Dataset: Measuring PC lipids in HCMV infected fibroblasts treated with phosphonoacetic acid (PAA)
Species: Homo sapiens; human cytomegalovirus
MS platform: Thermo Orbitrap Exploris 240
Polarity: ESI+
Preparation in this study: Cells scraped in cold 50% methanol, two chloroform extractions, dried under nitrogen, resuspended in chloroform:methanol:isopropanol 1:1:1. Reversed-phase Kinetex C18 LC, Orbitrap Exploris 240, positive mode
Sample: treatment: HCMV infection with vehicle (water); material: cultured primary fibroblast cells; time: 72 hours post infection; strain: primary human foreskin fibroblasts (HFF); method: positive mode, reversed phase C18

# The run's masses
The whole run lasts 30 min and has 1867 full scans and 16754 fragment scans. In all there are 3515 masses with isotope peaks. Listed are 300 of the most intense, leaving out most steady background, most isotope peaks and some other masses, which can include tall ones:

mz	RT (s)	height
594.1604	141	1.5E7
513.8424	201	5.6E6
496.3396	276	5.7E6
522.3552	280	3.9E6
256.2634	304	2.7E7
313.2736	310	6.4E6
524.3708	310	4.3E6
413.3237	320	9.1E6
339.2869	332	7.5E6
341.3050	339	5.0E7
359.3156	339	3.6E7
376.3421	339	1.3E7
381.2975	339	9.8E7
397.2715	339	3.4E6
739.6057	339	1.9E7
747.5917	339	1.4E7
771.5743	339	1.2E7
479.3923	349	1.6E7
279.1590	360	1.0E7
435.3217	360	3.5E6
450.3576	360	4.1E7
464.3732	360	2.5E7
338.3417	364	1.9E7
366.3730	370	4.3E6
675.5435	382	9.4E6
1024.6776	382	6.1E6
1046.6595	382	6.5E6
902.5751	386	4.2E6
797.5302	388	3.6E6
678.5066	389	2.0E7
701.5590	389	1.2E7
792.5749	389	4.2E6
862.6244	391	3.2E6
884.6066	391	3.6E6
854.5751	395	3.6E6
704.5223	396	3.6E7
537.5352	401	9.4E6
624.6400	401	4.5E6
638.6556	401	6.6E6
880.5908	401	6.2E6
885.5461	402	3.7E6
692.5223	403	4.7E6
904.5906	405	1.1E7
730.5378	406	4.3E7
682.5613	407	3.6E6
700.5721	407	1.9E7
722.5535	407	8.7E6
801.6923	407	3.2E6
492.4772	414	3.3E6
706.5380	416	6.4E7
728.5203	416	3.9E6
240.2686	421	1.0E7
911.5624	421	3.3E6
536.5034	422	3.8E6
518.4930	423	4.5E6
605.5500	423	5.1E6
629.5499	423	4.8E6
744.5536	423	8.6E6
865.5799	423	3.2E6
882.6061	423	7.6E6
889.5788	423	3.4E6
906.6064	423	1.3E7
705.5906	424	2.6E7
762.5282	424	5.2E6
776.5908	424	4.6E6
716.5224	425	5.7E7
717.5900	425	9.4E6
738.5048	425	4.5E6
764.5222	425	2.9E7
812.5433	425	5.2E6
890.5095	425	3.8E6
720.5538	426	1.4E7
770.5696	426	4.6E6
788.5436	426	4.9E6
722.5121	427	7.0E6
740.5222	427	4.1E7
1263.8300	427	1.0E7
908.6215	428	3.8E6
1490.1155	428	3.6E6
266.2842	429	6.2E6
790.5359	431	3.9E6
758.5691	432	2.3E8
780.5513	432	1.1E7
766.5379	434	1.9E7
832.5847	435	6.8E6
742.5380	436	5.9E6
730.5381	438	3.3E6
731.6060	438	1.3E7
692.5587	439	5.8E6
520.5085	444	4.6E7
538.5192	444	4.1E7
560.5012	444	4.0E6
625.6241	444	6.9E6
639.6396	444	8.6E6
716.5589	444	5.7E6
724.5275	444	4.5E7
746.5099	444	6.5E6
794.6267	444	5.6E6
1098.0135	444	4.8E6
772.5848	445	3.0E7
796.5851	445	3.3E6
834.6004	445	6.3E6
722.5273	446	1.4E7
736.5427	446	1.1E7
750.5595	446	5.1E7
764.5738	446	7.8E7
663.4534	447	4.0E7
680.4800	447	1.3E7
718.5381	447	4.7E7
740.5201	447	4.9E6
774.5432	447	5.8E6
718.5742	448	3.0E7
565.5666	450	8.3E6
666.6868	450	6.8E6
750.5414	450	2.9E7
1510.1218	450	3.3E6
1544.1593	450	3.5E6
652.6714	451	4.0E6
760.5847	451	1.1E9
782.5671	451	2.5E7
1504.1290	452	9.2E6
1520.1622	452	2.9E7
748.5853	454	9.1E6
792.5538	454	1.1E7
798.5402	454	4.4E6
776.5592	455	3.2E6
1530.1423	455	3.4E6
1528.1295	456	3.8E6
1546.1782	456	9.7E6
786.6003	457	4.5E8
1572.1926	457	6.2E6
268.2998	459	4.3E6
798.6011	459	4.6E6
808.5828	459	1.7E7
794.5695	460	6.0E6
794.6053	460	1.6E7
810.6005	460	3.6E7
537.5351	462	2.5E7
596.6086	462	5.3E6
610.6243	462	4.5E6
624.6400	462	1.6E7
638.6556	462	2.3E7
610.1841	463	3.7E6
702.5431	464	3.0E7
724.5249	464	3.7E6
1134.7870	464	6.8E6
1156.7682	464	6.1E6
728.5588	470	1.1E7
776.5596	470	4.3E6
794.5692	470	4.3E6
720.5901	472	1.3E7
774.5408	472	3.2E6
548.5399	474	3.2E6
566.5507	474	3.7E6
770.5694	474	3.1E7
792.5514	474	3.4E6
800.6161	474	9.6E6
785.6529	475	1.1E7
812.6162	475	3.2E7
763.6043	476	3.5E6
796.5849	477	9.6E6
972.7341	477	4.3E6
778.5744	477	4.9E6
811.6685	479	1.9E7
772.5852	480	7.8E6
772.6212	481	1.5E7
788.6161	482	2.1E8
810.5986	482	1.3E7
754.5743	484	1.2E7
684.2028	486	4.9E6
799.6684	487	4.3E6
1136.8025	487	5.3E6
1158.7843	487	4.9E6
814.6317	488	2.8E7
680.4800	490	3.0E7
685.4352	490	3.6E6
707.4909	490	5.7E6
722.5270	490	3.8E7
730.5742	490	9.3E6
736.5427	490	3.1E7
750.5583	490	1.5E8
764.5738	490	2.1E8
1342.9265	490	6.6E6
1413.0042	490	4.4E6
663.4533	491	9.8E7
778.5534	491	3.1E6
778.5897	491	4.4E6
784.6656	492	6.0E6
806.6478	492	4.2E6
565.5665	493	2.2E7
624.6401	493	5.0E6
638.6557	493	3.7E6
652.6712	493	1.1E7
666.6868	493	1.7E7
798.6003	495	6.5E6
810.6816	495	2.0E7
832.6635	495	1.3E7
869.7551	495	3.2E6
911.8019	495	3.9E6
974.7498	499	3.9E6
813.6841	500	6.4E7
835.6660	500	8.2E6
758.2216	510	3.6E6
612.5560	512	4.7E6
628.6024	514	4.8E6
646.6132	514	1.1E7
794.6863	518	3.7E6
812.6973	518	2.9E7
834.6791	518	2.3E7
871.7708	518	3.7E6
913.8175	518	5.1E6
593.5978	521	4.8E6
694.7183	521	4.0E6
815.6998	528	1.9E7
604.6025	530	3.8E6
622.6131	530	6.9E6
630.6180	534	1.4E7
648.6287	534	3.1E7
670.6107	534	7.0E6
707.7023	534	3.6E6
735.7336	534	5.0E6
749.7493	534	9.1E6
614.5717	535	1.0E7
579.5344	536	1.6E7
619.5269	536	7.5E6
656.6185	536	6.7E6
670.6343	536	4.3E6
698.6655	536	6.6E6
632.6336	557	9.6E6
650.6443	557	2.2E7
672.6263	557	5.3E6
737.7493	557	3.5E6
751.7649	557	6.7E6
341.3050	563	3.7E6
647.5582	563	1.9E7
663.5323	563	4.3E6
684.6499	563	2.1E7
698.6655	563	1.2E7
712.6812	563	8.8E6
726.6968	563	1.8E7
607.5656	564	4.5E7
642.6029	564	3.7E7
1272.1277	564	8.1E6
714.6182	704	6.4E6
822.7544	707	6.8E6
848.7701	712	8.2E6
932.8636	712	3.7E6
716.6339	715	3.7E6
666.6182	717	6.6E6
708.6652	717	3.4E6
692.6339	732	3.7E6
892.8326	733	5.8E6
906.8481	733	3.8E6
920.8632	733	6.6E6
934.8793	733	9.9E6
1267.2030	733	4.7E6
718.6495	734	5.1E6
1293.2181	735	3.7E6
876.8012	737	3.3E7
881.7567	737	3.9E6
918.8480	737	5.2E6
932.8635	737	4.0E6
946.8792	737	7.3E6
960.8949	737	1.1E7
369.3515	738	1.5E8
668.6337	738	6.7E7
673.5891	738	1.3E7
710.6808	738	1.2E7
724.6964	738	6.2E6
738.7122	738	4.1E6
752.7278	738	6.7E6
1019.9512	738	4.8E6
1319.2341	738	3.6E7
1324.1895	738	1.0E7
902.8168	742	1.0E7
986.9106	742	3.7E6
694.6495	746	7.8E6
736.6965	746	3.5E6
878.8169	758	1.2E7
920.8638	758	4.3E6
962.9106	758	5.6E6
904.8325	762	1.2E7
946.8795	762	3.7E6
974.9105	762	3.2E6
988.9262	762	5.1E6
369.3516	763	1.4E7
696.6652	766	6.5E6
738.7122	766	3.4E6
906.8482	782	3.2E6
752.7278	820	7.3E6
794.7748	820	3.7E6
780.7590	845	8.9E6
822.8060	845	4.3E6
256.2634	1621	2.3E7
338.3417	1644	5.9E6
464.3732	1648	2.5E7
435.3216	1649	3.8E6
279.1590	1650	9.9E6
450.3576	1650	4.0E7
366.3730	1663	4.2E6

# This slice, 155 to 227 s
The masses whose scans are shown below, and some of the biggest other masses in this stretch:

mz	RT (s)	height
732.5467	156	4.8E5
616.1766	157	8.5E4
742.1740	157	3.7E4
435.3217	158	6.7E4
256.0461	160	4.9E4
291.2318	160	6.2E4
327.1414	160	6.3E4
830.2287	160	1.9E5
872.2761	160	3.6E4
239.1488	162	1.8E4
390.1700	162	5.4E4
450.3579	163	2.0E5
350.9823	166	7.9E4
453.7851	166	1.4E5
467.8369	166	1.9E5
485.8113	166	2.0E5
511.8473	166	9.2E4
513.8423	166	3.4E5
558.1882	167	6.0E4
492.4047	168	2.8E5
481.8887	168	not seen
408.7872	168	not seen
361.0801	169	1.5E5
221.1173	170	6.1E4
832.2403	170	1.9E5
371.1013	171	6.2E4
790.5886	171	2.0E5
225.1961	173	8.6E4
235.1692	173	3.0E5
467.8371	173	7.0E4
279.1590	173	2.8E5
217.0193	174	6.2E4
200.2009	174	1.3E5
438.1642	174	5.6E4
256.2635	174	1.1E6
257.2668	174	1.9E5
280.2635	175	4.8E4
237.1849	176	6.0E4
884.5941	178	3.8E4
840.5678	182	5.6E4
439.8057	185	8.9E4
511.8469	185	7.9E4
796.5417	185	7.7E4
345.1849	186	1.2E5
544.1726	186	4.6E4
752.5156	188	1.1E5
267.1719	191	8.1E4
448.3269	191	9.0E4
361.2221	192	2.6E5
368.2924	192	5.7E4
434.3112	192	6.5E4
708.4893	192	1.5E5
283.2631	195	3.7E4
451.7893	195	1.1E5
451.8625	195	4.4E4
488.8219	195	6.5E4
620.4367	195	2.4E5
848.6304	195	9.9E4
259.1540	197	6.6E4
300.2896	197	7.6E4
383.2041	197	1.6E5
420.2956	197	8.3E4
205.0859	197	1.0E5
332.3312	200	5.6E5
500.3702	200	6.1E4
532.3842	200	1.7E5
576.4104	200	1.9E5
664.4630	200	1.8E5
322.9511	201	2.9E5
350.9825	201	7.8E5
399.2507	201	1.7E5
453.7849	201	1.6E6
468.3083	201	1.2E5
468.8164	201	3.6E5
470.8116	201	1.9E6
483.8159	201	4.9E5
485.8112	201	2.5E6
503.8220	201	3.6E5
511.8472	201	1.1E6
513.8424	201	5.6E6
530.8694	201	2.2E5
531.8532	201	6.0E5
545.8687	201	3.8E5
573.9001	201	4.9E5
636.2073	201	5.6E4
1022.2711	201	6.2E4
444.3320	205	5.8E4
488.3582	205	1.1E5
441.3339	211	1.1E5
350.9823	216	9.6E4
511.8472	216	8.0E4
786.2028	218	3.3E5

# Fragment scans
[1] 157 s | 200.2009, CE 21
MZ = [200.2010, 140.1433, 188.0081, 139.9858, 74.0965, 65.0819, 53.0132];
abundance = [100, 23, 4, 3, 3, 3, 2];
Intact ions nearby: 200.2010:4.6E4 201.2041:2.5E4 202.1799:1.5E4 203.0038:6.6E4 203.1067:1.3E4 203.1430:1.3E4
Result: No confident formula. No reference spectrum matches.

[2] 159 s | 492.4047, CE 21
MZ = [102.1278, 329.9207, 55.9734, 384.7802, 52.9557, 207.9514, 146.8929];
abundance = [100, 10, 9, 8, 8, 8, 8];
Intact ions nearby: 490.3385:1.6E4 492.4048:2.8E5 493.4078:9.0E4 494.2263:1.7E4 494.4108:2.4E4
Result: Best ion formula, uncertain: C30H54NO4+. (p = 0.74)

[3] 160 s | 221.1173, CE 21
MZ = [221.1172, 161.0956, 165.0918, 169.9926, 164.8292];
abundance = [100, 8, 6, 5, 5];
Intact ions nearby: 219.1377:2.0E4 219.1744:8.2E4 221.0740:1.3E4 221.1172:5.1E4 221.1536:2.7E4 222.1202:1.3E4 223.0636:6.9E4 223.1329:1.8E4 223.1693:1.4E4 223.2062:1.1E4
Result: Composition C13H17O3+; not identified further. (p = 0.92)

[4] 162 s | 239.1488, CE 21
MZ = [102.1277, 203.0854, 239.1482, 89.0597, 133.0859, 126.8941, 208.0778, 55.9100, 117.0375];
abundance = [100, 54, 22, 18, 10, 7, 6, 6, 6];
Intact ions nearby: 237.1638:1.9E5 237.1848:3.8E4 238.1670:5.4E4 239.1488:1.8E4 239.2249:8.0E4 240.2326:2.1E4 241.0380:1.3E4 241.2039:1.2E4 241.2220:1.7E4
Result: No confident formula. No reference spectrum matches. The spectrum may be mixed.

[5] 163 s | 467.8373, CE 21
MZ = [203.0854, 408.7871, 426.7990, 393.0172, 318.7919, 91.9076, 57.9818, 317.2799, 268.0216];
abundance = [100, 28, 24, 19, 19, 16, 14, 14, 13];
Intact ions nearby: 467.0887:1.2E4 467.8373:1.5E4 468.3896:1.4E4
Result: Reads as inorganic or metal-containing ion. (p = 0.80)

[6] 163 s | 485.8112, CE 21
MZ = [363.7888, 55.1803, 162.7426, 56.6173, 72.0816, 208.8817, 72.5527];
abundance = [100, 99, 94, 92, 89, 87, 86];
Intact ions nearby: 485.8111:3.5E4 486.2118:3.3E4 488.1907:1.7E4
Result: Reads as inorganic or metal-containing ion. A better scan would help confirm this. (p = 0.78)

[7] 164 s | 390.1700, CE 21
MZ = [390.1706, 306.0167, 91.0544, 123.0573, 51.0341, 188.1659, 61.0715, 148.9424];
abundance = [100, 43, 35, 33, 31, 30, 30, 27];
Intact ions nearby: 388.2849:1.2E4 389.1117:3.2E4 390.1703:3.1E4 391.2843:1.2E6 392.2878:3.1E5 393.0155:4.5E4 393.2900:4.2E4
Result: Best ion formula, uncertain: C24H24NO4+. A better scan would help confirm this.

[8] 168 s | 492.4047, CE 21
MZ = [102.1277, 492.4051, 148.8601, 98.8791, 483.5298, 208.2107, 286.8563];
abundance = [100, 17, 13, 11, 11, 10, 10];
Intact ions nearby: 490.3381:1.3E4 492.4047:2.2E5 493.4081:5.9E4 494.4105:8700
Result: Best ion formula, uncertain: C30H54NO4+. A better scan would help confirm this. (p = 0.80)

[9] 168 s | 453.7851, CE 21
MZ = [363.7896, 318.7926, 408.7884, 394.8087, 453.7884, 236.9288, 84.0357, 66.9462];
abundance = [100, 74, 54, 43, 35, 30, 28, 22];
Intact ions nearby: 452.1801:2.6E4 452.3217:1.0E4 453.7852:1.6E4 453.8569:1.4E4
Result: Reads as inorganic or metal-containing ion. (p = 0.80)

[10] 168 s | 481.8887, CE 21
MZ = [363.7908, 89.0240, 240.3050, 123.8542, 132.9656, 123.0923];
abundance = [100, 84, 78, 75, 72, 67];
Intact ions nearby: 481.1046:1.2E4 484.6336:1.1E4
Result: Reads as inorganic or metal-containing ion. A better scan would help confirm this. (p = 0.78)

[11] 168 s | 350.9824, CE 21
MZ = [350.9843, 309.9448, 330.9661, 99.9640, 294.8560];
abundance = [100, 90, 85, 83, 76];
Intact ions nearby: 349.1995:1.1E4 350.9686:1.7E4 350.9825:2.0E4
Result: Reads as inorganic or metal-containing ion. (p = 0.65)

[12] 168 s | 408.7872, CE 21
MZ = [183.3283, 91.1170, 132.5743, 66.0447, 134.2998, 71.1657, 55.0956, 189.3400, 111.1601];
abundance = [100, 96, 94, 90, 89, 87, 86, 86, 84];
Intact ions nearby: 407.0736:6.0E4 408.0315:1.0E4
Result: Reads as inorganic or metal-containing ion. A better scan would help confirm this. (p = 0.78)

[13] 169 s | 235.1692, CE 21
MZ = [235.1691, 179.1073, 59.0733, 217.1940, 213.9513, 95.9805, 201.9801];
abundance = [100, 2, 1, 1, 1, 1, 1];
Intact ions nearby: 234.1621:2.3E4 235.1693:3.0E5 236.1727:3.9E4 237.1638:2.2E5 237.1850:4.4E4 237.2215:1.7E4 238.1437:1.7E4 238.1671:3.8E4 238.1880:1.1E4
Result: Losses from the precursor: C4H8 to 179.1073. C15H23O2+; most likely C15H22O2 as [M+H]+. No structure assigned.

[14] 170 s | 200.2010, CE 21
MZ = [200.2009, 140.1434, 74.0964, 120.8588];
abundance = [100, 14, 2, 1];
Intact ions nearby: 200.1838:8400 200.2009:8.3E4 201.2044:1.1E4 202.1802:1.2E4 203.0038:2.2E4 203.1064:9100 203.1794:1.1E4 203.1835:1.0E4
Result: Composition C12H26NO+; not identified further. (p = 0.98)

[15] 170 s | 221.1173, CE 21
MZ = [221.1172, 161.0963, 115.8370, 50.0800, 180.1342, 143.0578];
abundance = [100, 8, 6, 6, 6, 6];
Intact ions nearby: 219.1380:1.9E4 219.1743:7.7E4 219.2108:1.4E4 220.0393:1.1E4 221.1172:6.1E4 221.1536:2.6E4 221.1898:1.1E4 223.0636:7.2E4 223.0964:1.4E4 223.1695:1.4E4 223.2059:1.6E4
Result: Losses from the precursor: C2H4O2 to 161.0963. Best ion formula, uncertain: C13H17O3+. A better scan would help confirm this.

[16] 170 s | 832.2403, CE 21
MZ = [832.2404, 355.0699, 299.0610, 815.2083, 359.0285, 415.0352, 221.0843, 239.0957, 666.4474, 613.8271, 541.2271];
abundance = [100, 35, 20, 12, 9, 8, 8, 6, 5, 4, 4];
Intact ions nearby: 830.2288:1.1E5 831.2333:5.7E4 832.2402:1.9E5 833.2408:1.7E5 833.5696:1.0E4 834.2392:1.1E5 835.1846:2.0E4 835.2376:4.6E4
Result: Reads as siloxane background ion. A better scan would help confirm this. (p = 0.93)

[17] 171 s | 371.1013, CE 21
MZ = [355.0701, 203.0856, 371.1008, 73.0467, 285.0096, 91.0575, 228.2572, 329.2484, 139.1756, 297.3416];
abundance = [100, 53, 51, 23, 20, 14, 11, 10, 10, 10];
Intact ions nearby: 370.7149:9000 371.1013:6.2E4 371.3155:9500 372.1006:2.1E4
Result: Reads as siloxane background ion. (p = 0.95)

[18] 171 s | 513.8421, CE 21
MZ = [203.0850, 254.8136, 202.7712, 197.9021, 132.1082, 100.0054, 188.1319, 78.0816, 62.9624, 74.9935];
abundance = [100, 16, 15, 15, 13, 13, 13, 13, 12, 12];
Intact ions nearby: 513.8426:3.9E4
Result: Reads as inorganic or metal-containing ion. A better scan would help confirm this. (p = 0.78)

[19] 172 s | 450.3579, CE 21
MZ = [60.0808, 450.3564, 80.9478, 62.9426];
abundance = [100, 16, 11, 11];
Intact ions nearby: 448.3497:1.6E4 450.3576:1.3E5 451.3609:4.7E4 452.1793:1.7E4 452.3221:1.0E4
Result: Best ion formula, uncertain: C27H48NO4+. (p = 0.50)

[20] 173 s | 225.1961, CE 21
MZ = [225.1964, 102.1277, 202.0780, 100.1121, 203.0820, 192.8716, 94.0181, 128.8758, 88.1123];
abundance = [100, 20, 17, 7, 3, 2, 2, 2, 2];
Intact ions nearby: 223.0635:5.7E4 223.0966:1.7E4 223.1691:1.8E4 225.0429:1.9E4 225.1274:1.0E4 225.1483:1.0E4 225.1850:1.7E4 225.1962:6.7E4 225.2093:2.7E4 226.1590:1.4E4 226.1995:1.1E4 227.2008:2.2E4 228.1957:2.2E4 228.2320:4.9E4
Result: Assigned ions: 102.1277 C6H16N+, 100.1121 C6H14N+, 88.1123 C5H14N+. Best ion formula, uncertain: C13H25N2O+. (p = 0.65) The spectrum may be mixed.
Ranked candidates for C13H24N2O [M+H]+: Dicyclohexylurea, O=C(NC1CCCCC1)NC1CCCCC1: 19% | none of these: 81%

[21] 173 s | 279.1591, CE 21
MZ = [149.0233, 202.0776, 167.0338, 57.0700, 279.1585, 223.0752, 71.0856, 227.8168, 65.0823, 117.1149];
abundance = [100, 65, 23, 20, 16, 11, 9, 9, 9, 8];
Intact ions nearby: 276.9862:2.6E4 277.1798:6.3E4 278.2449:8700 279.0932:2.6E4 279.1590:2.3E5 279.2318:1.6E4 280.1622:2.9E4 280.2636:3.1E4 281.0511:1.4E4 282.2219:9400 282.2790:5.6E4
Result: [M+H]+ of C16H22O4; best candidate, uncertain: MEHP, CCCCC(CC)COC(=O)c1ccccc1C(=O)O. (p = 0.63). Likely class: Benzene and substituted derivatives.
Ranked candidates for C16H22O4 [M+H]+: MEHP, CCCCC(CC)COC(=O)c1ccccc1C(=O)O: 63% | Octyl hydrogen phthalate, CCCCCCCCOC(=O)c1ccccc1C(=O)O: 4% | none of these: 33%

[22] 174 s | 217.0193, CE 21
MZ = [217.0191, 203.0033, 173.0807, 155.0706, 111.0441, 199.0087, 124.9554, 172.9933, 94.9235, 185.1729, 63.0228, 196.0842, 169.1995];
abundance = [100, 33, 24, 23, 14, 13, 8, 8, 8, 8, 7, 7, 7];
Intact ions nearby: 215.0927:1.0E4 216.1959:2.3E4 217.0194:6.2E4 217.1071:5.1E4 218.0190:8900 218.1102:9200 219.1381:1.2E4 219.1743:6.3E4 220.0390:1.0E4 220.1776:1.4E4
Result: Losses from the precursor: H2O to 199.0087. No confident formula. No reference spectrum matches.

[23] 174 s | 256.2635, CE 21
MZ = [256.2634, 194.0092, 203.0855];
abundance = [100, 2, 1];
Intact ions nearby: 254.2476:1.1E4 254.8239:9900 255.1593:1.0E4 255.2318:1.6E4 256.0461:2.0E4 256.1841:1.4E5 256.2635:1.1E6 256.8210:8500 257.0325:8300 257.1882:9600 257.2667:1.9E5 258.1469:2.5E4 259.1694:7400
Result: Composition C16H34NO+; not identified further. A better scan would help confirm this.

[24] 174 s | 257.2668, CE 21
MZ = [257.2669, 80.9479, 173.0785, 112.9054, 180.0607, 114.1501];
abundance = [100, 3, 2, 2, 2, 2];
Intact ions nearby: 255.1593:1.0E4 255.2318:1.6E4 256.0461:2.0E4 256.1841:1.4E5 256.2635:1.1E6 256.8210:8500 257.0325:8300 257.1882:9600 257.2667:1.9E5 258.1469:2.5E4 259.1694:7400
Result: Best ion formula, uncertain: C16H34NO+. What was isolated is the M+1 isotope of that ion.

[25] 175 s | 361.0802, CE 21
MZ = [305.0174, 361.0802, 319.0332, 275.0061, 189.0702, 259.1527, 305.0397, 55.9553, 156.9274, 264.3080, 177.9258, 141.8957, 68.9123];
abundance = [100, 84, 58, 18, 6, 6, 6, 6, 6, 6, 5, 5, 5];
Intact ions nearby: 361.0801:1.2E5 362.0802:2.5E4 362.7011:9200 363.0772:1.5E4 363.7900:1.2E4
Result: Reads as metal adduct ion. (p = 0.75)

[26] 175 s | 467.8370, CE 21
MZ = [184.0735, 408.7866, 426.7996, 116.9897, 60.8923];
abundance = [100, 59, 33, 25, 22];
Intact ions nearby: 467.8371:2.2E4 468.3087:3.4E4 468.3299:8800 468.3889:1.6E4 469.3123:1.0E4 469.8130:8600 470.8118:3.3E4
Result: Reads as inorganic or metal-containing ion. A better scan would help confirm this. (p = 0.78) The spectrum may be mixed.

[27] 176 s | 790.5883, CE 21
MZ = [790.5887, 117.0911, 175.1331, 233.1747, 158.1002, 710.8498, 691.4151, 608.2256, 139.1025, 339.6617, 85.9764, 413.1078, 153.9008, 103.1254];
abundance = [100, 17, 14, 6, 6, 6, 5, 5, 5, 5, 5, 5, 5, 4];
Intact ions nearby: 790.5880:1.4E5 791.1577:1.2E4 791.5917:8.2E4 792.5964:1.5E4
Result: Composition C39H84NO14+; not identified further. A better scan would help confirm this.

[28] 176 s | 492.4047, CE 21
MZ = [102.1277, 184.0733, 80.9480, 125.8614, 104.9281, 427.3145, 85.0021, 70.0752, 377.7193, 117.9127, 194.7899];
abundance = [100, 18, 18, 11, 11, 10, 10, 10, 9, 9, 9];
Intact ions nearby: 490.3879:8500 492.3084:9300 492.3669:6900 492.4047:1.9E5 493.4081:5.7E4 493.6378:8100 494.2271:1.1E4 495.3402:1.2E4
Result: Best ion formula, uncertain: C30H54NO4+. (p = 0.51)

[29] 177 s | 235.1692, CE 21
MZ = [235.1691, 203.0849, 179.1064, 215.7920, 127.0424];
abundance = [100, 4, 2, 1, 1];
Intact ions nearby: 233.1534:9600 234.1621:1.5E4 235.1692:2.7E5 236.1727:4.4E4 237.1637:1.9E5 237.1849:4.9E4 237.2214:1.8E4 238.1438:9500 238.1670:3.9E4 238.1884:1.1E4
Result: Losses from the precursor: C4H8 to 179.1064. Best ion formula, uncertain: C15H23O2+.

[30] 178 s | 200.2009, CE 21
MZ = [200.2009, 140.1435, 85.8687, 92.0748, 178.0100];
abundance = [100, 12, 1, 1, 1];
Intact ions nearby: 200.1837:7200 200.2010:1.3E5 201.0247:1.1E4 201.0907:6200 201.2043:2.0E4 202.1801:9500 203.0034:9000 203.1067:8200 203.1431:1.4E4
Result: C12H26NO+; most likely C12H25NO as [M+H]+. No structure assigned. (p = 0.78)

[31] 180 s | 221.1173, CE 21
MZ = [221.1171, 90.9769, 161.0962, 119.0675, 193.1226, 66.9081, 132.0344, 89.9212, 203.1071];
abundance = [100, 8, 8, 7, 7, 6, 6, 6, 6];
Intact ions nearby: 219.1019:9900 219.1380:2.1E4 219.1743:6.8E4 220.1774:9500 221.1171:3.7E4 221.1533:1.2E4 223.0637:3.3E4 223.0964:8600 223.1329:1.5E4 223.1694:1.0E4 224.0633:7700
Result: Losses from the precursor: H2O to 203.1071, CO to 193.1226, C2H4O2 to 161.0962. Fragment formulas: 203.1071 C13H15O2+, 193.1226 C12H17O2+, 161.0962 C11H13O+. Best ion formula, uncertain: C13H17O3+.

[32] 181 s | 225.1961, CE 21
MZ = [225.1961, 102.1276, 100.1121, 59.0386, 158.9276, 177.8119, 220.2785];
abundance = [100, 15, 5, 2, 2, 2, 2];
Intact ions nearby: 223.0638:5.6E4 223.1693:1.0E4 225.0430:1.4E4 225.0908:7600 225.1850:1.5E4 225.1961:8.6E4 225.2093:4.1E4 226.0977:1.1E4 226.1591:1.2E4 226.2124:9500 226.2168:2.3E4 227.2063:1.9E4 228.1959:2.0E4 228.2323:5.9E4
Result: [M+H]+ of C13H24N2O; best candidate, uncertain: Dicyclohexylurea, O=C(NC1CCCCC1)NC1CCCCC1. (p = 0.53).
Ranked candidates for C13H24N2O [M+H]+: Dicyclohexylurea, O=C(NC1CCCCC1)NC1CCCCC1: 53% | none of these: 47%

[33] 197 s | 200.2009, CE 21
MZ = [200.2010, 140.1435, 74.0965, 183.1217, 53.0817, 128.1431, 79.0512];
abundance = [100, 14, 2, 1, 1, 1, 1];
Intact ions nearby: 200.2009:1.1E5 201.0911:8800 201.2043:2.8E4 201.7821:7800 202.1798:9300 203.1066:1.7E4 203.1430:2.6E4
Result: Peaks explained: 140.1435 C9H18N+, 74.0965 C4H12N+. Composition C12H26NO+; not identified further. (p = 0.97)

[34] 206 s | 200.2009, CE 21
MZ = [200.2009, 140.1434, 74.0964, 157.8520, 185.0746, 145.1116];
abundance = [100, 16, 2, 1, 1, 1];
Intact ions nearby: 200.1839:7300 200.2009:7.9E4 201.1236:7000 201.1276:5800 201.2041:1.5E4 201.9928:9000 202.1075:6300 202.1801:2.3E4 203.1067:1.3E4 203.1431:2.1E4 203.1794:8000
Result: Peaks explained: 140.1434 C9H18N+, 74.0964 C4H12N+. Composition C12H26NO+; not identified further. (p = 0.98)

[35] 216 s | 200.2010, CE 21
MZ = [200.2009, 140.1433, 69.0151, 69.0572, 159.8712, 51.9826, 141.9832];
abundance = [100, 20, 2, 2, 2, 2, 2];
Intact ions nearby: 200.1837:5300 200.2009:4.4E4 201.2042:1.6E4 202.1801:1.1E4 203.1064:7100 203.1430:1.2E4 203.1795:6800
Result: No confident formula. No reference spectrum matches.

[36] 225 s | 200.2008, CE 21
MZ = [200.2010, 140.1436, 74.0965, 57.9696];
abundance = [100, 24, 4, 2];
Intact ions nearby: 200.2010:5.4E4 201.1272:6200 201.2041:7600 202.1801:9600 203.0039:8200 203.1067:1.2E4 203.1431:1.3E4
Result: C12H26NO+; most likely C12H25NO as [M+H]+. No structure assigned. (p = 0.73)

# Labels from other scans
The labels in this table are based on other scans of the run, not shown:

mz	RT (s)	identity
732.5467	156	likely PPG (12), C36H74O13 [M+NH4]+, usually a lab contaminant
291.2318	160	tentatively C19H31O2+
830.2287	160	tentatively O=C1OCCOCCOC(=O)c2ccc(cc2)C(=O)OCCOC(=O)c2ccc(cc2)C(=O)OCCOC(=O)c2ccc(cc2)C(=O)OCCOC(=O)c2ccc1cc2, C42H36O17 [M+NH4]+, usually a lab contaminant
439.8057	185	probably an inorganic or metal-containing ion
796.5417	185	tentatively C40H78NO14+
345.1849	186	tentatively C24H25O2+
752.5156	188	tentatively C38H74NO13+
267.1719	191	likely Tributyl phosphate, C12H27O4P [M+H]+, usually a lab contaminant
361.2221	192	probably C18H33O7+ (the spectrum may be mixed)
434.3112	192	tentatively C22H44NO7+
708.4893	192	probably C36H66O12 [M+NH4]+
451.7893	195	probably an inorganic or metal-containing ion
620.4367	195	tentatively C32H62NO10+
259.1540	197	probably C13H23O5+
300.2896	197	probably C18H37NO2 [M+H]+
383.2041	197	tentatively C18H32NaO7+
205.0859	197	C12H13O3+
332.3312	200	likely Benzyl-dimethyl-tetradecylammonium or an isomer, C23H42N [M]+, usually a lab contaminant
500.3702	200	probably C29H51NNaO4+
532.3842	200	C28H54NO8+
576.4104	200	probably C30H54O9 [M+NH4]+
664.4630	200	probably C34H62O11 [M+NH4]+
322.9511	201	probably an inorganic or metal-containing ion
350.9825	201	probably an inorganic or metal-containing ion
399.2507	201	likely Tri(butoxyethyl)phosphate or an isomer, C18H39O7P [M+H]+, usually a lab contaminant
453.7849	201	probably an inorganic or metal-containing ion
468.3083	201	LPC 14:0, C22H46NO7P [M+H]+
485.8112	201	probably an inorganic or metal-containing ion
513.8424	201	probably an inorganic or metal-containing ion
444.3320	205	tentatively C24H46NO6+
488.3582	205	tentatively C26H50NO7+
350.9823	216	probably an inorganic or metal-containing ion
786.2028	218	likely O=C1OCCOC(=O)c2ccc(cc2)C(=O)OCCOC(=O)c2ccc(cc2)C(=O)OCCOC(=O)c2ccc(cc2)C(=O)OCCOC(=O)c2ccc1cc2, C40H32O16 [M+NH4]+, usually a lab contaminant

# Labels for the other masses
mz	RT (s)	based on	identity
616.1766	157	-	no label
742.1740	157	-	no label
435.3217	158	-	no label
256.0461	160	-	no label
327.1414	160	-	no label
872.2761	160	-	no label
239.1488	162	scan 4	no label
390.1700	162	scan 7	tentatively C24H24NO4+
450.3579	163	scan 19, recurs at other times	tentatively C27H48NO4+ (perhaps background, or a peak's tail)
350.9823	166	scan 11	probably an inorganic or metal-containing ion
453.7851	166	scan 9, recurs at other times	probably an inorganic or metal-containing ion (perhaps background, or a peak's tail)
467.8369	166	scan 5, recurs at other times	probably an inorganic or metal-containing ion (perhaps background, or a peak's tail)
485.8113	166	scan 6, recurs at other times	probably an inorganic or metal-containing ion (perhaps background, or a peak's tail)
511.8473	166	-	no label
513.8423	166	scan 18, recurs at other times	probably an inorganic or metal-containing ion (perhaps background, or a peak's tail)
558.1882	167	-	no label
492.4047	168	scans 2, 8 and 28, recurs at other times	tentatively C30H54NO4+ (perhaps background, or a peak's tail)
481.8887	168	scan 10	probably an inorganic or metal-containing ion (not in the survey scan, so doubtful)
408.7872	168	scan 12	probably an inorganic or metal-containing ion (not in the survey scan, so doubtful)
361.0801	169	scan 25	probably a metal adduct ion
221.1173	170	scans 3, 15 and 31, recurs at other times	C13H17O3+ (perhaps background, or a peak's tail)
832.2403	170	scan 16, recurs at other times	probably a siloxane background ion (perhaps background, or a peak's tail)
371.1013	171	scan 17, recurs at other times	probably a siloxane background ion (perhaps background, or a peak's tail)
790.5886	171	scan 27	probably C39H84NO14+
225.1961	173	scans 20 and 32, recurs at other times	tentatively Dicyclohexylurea, C13H24N2O [M+H]+, usually a lab contaminant (perhaps background, or a peak's tail)
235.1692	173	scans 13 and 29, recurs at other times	probably C15H22O2 [M+H]+ (perhaps background, or a peak's tail)
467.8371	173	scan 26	probably an inorganic or metal-containing ion
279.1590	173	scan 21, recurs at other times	tentatively MEHP, C16H22O4 [M+H]+, usually a lab contaminant (perhaps background, or a peak's tail)
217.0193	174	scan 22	no label
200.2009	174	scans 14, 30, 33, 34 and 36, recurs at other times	probably C12H25NO [M+H]+ (perhaps background, or a peak's tail)
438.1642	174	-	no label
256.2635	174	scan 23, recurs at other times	probably C16H34NO+ (perhaps background, or a peak's tail)
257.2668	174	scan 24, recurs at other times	perhaps an isotope peak of C16H34NO+ (perhaps background, or a peak's tail)
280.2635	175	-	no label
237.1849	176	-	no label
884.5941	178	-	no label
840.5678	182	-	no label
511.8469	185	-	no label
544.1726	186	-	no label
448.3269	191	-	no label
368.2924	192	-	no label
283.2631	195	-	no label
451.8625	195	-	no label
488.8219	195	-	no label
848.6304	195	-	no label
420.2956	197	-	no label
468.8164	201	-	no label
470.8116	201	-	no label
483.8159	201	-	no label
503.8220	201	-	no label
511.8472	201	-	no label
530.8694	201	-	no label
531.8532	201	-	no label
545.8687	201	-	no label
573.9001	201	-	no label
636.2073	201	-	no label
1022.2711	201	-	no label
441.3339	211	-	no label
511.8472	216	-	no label